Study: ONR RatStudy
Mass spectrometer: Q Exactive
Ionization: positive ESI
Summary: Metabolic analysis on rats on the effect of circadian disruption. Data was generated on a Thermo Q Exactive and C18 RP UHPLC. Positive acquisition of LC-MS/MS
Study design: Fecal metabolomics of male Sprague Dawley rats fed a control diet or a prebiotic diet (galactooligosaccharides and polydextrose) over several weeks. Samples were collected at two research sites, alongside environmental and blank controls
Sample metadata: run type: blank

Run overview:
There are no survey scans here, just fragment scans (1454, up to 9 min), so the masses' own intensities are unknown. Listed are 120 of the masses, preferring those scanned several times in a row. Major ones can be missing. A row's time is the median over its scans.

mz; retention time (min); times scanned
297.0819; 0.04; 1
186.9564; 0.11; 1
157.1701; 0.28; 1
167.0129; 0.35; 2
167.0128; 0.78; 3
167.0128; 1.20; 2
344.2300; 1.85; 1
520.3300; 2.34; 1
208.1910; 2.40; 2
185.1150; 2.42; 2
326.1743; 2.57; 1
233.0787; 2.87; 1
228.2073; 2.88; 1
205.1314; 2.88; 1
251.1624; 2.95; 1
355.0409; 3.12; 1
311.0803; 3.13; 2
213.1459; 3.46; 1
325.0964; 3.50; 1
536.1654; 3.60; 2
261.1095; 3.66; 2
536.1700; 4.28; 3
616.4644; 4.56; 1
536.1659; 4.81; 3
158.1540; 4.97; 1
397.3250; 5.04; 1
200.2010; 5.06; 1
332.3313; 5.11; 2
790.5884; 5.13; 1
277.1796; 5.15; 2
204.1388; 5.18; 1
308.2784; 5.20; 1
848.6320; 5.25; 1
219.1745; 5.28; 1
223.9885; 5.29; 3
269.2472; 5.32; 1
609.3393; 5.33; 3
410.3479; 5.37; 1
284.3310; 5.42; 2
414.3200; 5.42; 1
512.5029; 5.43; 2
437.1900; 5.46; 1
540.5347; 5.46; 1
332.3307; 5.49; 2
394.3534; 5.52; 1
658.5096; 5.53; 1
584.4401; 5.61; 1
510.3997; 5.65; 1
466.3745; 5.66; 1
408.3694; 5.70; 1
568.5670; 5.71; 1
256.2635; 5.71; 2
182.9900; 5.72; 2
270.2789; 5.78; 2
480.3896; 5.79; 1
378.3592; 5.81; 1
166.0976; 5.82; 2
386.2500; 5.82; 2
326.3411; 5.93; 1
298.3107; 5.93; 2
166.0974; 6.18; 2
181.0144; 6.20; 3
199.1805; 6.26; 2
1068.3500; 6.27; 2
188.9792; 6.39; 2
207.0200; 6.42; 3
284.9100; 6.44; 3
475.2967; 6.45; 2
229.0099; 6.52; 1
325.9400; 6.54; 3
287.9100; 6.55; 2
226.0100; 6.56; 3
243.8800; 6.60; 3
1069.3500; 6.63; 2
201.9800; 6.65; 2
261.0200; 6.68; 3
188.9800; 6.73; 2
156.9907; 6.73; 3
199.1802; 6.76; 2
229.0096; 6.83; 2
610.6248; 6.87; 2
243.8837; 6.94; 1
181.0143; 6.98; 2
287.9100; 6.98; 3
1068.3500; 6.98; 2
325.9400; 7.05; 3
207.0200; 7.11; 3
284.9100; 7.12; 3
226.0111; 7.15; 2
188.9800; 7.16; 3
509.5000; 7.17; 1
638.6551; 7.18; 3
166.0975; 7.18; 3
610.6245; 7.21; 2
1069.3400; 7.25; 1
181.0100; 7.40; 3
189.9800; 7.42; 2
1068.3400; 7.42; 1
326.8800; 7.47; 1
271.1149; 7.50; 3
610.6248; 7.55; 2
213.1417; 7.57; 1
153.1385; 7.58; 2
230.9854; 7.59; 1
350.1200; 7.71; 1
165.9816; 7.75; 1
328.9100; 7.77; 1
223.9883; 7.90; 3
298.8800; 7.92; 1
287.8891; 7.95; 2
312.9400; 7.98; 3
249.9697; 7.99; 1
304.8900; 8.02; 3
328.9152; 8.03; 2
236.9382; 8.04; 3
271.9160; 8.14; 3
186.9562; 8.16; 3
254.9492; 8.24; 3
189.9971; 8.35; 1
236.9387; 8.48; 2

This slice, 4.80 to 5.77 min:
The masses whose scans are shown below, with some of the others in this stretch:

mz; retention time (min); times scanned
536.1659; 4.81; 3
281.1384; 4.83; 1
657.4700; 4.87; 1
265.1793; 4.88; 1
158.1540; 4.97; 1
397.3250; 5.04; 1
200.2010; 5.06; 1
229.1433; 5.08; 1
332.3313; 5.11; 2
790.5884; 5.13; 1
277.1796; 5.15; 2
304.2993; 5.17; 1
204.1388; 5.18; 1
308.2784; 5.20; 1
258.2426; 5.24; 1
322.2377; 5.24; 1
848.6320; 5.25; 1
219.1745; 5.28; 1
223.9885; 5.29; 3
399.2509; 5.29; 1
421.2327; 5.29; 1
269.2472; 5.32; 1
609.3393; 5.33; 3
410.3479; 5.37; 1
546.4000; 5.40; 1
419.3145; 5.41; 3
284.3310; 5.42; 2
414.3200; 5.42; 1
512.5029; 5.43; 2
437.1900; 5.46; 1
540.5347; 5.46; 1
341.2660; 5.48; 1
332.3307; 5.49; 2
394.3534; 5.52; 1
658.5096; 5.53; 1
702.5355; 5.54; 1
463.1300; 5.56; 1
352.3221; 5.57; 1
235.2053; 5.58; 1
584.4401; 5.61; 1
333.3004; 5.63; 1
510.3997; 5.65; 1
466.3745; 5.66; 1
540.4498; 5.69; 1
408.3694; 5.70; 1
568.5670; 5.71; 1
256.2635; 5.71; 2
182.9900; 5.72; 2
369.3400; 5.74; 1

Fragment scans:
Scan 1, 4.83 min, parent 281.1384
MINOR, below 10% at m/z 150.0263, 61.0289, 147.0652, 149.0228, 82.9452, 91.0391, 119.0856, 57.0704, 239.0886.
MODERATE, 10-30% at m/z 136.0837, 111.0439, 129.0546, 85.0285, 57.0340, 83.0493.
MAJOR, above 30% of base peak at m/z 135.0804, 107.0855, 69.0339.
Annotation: The ion is C15H21O5+.
Peaks:
  149.0228: C8H5O3+
  147.0652: C6H11O4+
  135.0804: C9H11O+
  129.0546: C6H9O3+
  119.0856: C9H11+
  111.0439: C6H7O2+
  107.0855: C8H11+
  91.0391: C3H7O3+
  85.0285: C4H5O2+
  83.0493: C5H7O+
  69.0339: C4H5O+
  61.0289: C2H5O2+
  57.0704: C4H9+
  57.0340: C3H5O+
Structure candidates for C15H22O6 [M+H-H2O]+, most likely first:
  Cc1ccc(C2OC(CO)C(O)C(C(O)CO)O2)cc1C, p=0.27
  Cc1ccc(C2OCC(O)C(C(O)C(O)CO)O2)cc1C, p=0.09
  Cc1ccc(C2OCC(O)C(C(O)C(O)CO)O2)c(C)c1, p=0.07
  none of these, p=0.57

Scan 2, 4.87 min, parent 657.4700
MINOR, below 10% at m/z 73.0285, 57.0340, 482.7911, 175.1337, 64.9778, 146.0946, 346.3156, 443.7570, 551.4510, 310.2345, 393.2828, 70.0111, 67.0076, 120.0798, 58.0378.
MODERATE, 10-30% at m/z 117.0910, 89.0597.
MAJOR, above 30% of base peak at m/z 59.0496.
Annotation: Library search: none. No formula scored well. Small ions: 117.0910 C6H13O2+, 89.0597 C4H9O2+, 73.0285 C3H5O2+, 59.0496 C3H7O+, 57.0340 C3H5O+. Often a marker: 89.0597 (polyethylene glycol unit); isomers are possible.

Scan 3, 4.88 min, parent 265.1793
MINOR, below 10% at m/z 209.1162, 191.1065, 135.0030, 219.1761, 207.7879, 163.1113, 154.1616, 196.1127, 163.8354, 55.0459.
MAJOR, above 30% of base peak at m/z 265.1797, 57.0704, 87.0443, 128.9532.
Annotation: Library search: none. No formula scored well. Small ions: 87.0443 C4H7O2+, 57.0704 C4H9+.

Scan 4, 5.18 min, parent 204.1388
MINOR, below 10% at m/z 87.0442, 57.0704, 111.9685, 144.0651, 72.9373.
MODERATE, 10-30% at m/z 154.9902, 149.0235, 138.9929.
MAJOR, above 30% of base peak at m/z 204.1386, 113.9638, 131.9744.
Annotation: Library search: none. No formula scored well. Small ions: 57.0704 C4H9+.

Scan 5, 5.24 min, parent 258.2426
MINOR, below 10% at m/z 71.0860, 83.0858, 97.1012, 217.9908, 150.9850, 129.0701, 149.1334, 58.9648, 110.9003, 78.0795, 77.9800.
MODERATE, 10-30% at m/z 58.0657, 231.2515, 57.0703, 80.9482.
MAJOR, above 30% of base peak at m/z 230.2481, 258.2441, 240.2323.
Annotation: Ion C15H32NO2+, likely [M+H]+ of C15H31NO2; structure open.
Peaks:
  258.2441: C15H32NO2+ (precursor)
  240.2323: C15H30NO+ (H2O lost)
  230.2481: C14H32NO+ (CO lost)
  97.1012: C7H13+
  83.0858: C6H11+
  71.0860: C5H11+
  58.0657: C3H8N+
  57.0703: C4H9+
Structure candidates for C15H31NO2 [M+H]+, most likely first:
  CCCCCCCCCCCCN(C=O)CCO (in silico), p=0.20
  none of these, p=0.80

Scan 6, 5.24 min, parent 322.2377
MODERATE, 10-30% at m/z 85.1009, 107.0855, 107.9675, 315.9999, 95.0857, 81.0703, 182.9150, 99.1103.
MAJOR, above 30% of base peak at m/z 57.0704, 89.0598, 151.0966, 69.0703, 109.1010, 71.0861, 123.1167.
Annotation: The ion is C19H32NO3+.
Peaks:
  123.1167: C9H15+
  109.1010: C8H13+
  107.0855: C8H11+
  95.0857: C7H11+
  85.1009: C6H13+
  81.0703: C6H9+
  71.0861: C5H11+
  69.0703: C5H9+
  57.0704: C4H9+

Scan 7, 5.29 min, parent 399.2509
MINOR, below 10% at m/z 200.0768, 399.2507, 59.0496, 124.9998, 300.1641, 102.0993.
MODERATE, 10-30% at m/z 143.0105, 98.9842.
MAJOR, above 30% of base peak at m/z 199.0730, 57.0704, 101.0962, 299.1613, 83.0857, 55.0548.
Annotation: Tri(butoxyethyl)phosphate, CCCCOCCOP(=O)(OCCOCCCC)OCCOCCCC; C18H39O7P, [M+H]+. No standard was run. Class: Organic phosphoric acids and derivatives.
Peaks:
  399.2507: C18H40O7P+ (precursor)
  299.1613: C12H28O6P+ (*OP(=O)(OCCOCCCC)OCCOCCCC)
  199.0730: C6H16O5P+
  143.0105: C2H8O5P+
  124.9998: C2H6O4P+
  101.0962: C6H13O+ (*CCOCCCC)
  98.9842: H4O4P+
  83.0857: C6H11+
  59.0496: C3H7O+
  57.0704: C4H9+ (*CCCC)
  55.0548: C4H7+
Structure candidates for C18H39O7P [M+H]+, most likely first:
  Tri(butoxyethyl)phosphate, CCCCOCCOP(=O)(OCCOCCCC)OCCOCCCC, p=0.97
  none of these, p=0.03

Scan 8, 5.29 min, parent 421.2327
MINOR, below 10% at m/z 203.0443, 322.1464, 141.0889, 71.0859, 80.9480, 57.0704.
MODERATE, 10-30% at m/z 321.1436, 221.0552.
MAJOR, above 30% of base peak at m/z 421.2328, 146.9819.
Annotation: Elutes with scan 7, and together they fit one molecule, C18H39O7P, as [M+H]+ there and [M+Na]+ here. C18H39O7P, seen as [M+Na]+. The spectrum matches Tri(butoxyethyl)phosphate, CCCCOCCOP(=O)(OCCOCCCC)OCCOCCCC (MSI level 2).
Peaks:
  421.2328: C18H39NaO7P+ (precursor)
  321.1436: C12H27NaO6P+
  221.0552: C6H15NaO5P+
  203.0443: C6H13NaO4P+
  146.9819: C2H5NaO4P+
  141.0889: C6H14NaO2+

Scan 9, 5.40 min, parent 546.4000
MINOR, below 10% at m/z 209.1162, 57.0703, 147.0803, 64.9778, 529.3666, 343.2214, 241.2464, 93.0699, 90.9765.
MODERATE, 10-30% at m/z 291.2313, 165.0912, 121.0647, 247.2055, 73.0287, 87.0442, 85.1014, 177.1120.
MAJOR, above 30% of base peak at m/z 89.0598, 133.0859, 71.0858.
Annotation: Ion C29H56NO8+, likely [M+NH4]+ of C29H52O8; structure open. Class: Phenol ethers.
Peaks:
  291.2313: C19H31O2+
  247.2055: C17H27O+
  165.0912: C10H13O2+
  147.0803: C10H11O+
  121.0647: C8H9O+
  87.0442: C4H7O2+
  85.1014: C6H13+
  73.0287: C3H5O2+
  71.0858: C5H11+
  57.0703: C4H9+
Structure candidates for C29H52O8 [M+NH4]+, most likely first:
  CCCCCCCCCc1ccc(OCCOCCOCCOCCOCCOCCOCCO)cc1, p=0.49
  CCCCCCC(C)(C)c1ccc(OCCOCCOCCOCCOCCOCCOCCO)cc1, p=0.06
  CCC(C)CCC(CC)c1ccc(OCCOCCOCCOCCOCCOCCOCCO)cc1, p=0.05
  CC(C)CCCCCCc1ccc(OCCOCCOCCOCCOCCOCCOCCO)cc1, p=0.03
  none of these, p=0.37

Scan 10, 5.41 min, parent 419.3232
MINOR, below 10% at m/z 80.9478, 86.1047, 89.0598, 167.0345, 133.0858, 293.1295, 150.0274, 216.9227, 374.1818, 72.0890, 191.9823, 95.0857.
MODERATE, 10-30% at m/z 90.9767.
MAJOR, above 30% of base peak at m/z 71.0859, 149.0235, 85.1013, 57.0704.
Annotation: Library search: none. No formula scored well. Small ions: 85.1013 C6H13+, 71.0859 C5H11+, 57.0704 C4H9+.

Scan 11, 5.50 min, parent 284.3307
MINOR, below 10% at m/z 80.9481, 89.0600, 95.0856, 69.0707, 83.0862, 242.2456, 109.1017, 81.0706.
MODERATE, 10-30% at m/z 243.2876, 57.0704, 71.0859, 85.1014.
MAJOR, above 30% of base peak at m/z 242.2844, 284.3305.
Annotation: The ion is C19H42N+.
Peaks:
  284.3305: C19H42N+ (precursor)
  242.2844: C16H36N+ (C3H6 lost)
  85.1014: C6H13+
  71.0859: C5H11+
  57.0704: C4H9+

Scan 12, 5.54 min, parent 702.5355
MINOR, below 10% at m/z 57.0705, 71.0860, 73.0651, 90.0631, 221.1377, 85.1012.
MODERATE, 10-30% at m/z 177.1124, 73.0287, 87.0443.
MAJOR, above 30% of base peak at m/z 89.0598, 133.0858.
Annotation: Ion C35H76NO12+, likely [M+NH4]+ of C35H72O12; structure open. Class: Organooxygen compounds.
Peaks:
  177.1124: C8H17O4+
  133.0858: C6H13O3+
  89.0598: C4H9O2+
  87.0443: C4H7O2+
  73.0651: C4H9O+
  73.0287: C3H5O2+
  71.0860: C5H11+
  57.0705: C4H9+

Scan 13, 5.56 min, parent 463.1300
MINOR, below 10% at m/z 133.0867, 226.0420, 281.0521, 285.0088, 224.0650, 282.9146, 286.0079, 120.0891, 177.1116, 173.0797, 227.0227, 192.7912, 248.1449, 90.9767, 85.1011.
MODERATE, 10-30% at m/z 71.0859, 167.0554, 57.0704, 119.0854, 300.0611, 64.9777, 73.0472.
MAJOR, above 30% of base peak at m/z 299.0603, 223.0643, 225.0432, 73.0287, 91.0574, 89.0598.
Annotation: Likely siloxane background ion.

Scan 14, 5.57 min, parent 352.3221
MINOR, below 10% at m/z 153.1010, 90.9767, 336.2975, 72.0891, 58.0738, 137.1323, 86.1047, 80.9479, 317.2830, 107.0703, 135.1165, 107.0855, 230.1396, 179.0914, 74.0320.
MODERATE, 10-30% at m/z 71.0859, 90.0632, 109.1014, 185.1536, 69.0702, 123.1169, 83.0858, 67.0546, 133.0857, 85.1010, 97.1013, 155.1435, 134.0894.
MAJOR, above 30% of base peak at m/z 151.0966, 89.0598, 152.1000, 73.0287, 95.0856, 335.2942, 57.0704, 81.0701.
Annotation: The ion is C22H42NO2+.
Peaks:
  335.2942: C22H39O2+ (NH3 lost)
  317.2830: C22H37O+ (H2O + NH3 lost)
  185.1536: C11H21O2+
  155.1435: C10H19O+
  137.1323: C10H17+
  135.1165: C10H15+
  123.1169: C9H15+
  109.1014: C8H13+
  107.0855: C8H11+
  97.1013: C7H13+
  95.0856: C7H11+
  85.1010: C6H13+
  83.0858: C6H11+
  81.0701: C6H9+
  73.0287: C3H5O2+
  71.0859: C5H11+
  69.0702: C5H9+
  67.0546: C5H7+
  57.0704: C4H9+

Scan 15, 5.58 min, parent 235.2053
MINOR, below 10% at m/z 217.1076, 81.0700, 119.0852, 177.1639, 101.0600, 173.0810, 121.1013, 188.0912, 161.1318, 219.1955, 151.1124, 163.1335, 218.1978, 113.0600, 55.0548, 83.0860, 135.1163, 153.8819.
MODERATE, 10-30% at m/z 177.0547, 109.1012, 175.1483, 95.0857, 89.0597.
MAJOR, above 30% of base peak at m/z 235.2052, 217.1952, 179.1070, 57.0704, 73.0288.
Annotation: Tentative composition C16H27O+.
Peaks:
  235.2052: C16H27O+ (precursor)
  217.1952: C16H25+ (H2O lost)
  177.1639: C13H21+ (C3H6O lost)
  175.1483: C13H19+ (C3H8O lost)
  161.1318: C12H17+ (C4H10O lost)
  151.1124: C10H15O+ (C6H12 lost)
  135.1163: C10H15+
  121.1013: C9H13+
  119.0852: C9H11+
  109.1012: C8H13+
  95.0857: C7H11+
  83.0860: C6H11+
  81.0700: C6H9+
  57.0704: C4H9+
  55.0548: C4H7+

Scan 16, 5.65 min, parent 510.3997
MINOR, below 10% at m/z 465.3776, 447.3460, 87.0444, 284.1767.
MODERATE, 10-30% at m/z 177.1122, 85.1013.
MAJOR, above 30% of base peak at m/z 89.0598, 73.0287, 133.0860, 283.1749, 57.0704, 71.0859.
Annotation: Ion C26H56NO8+, likely [M+NH4]+ of C26H52O8; structure open. Class: Carboxylic acids and derivatives.
Peaks:
  465.3776: C25H53O7+ (CH3NO lost)
  283.1749: C12H27O7+
  177.1122: C8H17O4+
  133.0860: C6H13O3+
  89.0598: C4H9O2+
  85.1013: C6H13+
  73.0287: C3H5O2+
  71.0859: C5H11+
  57.0704: C4H9+
Structure candidates for C26H52O8 [M+NH4]+, most likely first:
  CCCCCCCCCCCCCOCCOCCOCCOCCOCCOCCOC=O (in silico), p=0.05
  CCCCCCCCCCCCCC(=O)OCCOCCOCCOCCOCCOCCO, p=0.05
  none of these, p=0.90

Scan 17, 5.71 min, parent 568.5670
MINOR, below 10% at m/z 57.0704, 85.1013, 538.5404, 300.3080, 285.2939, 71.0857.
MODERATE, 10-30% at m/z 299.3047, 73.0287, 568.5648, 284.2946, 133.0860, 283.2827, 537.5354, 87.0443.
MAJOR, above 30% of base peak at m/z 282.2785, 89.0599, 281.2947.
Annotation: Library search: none. No formula scored well. Small ions: 133.0860 C6H13O3+, 89.0599 C4H9O2+, 87.0443 C4H7O2+, 85.1013 C6H13+, 73.0287 C3H5O2+, 57.0704 C4H9+. Often a marker: 133.0860 (polyethylene glycol unit), 89.0599 (polyethylene glycol unit); isomers are possible.

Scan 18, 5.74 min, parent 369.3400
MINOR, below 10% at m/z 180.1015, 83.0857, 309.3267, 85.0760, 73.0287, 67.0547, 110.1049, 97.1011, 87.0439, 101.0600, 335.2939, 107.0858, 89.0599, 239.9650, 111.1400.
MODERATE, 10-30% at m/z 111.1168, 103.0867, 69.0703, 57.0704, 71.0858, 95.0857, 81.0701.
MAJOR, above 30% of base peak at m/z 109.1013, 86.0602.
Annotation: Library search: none. No formula scored well. Small ions: 111.1168 C8H15+, 109.1013 C8H13+, 107.0858 C8H11+, 103.0867 C4H11N2O+, 101.0600 C5H9O2+, 97.1011 C7H13+, 95.0857 C7H11+, 87.0439 C4H7O2+, 86.0602 C4H8NO+, 85.0760 C4H9N2+, 83.0857 C6H11+, 81.0701 C6H9+, 73.0287 C3H5O2+, 71.0858 C5H11+, 69.0703 C5H9+, 67.0547 C5H7+, 57.0704 C4H9+.

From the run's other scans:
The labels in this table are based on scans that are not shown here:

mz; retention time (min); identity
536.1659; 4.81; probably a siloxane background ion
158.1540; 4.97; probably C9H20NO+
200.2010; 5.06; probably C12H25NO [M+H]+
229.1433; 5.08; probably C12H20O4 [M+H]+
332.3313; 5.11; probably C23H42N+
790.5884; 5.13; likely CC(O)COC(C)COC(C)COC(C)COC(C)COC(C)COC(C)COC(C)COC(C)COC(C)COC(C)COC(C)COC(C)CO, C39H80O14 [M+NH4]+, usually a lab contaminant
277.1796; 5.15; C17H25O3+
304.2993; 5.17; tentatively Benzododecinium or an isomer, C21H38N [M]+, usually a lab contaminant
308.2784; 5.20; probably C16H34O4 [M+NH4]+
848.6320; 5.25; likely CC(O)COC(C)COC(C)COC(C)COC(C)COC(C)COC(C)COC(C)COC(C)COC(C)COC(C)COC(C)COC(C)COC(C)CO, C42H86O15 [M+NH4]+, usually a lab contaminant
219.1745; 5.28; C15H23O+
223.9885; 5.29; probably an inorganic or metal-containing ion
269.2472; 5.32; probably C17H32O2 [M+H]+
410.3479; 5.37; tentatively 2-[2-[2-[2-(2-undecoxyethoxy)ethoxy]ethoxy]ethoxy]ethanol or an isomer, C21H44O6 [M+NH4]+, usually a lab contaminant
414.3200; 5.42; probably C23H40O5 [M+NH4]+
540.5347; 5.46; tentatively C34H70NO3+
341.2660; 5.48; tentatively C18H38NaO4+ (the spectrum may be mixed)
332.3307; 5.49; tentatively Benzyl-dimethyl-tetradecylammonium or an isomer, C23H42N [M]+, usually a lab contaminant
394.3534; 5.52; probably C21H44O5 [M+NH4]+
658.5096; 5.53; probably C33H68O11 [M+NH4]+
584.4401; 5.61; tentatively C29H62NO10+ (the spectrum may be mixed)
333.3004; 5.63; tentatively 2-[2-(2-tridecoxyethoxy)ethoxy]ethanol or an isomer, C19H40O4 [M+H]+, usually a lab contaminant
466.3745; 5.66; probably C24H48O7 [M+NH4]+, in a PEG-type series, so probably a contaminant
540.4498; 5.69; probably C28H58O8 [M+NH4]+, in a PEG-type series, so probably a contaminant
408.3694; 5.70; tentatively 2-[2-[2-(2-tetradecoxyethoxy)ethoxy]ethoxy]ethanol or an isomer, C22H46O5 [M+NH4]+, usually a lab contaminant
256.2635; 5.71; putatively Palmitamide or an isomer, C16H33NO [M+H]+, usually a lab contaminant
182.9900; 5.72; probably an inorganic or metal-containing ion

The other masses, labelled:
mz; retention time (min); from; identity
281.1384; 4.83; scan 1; C15H21O5+
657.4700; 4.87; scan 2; unknown
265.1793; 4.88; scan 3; unknown
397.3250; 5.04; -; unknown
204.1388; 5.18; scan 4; unknown
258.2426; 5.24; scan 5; probably C15H31NO2 [M+H]+
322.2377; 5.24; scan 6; C19H32NO3+
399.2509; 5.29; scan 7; Tri(butoxyethyl)phosphate, C18H39O7P [M+H]+, usually a lab contaminant
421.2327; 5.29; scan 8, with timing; probably [M+Na]+ of the molecule that gives 399.2509 (Tri(butoxyethyl)phosphate), usually a lab contaminant
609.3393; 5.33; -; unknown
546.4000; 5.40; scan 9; probably C29H52O8 [M+NH4]+
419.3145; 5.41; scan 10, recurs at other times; unknown (perhaps background, or a peak's tail)
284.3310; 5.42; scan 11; C19H42N+
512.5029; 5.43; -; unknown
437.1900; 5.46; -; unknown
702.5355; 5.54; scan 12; probably C35H72O12 [M+NH4]+
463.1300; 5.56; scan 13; probably a siloxane background ion
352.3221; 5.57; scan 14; C22H42NO2+
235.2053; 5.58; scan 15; tentatively C16H27O+
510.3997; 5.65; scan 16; probably C26H52O8 [M+NH4]+, in a PEG-type series, so probably a contaminant
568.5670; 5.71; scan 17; unknown
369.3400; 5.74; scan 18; unknown

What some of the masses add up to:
- At 5.29 min, 2 masses probably come from one molecule, Tri(butoxyethyl)phosphate (C18H39O7P), usually a lab contaminant: 399.2509 [M+H]+ and 421.2327 [M+Na]+.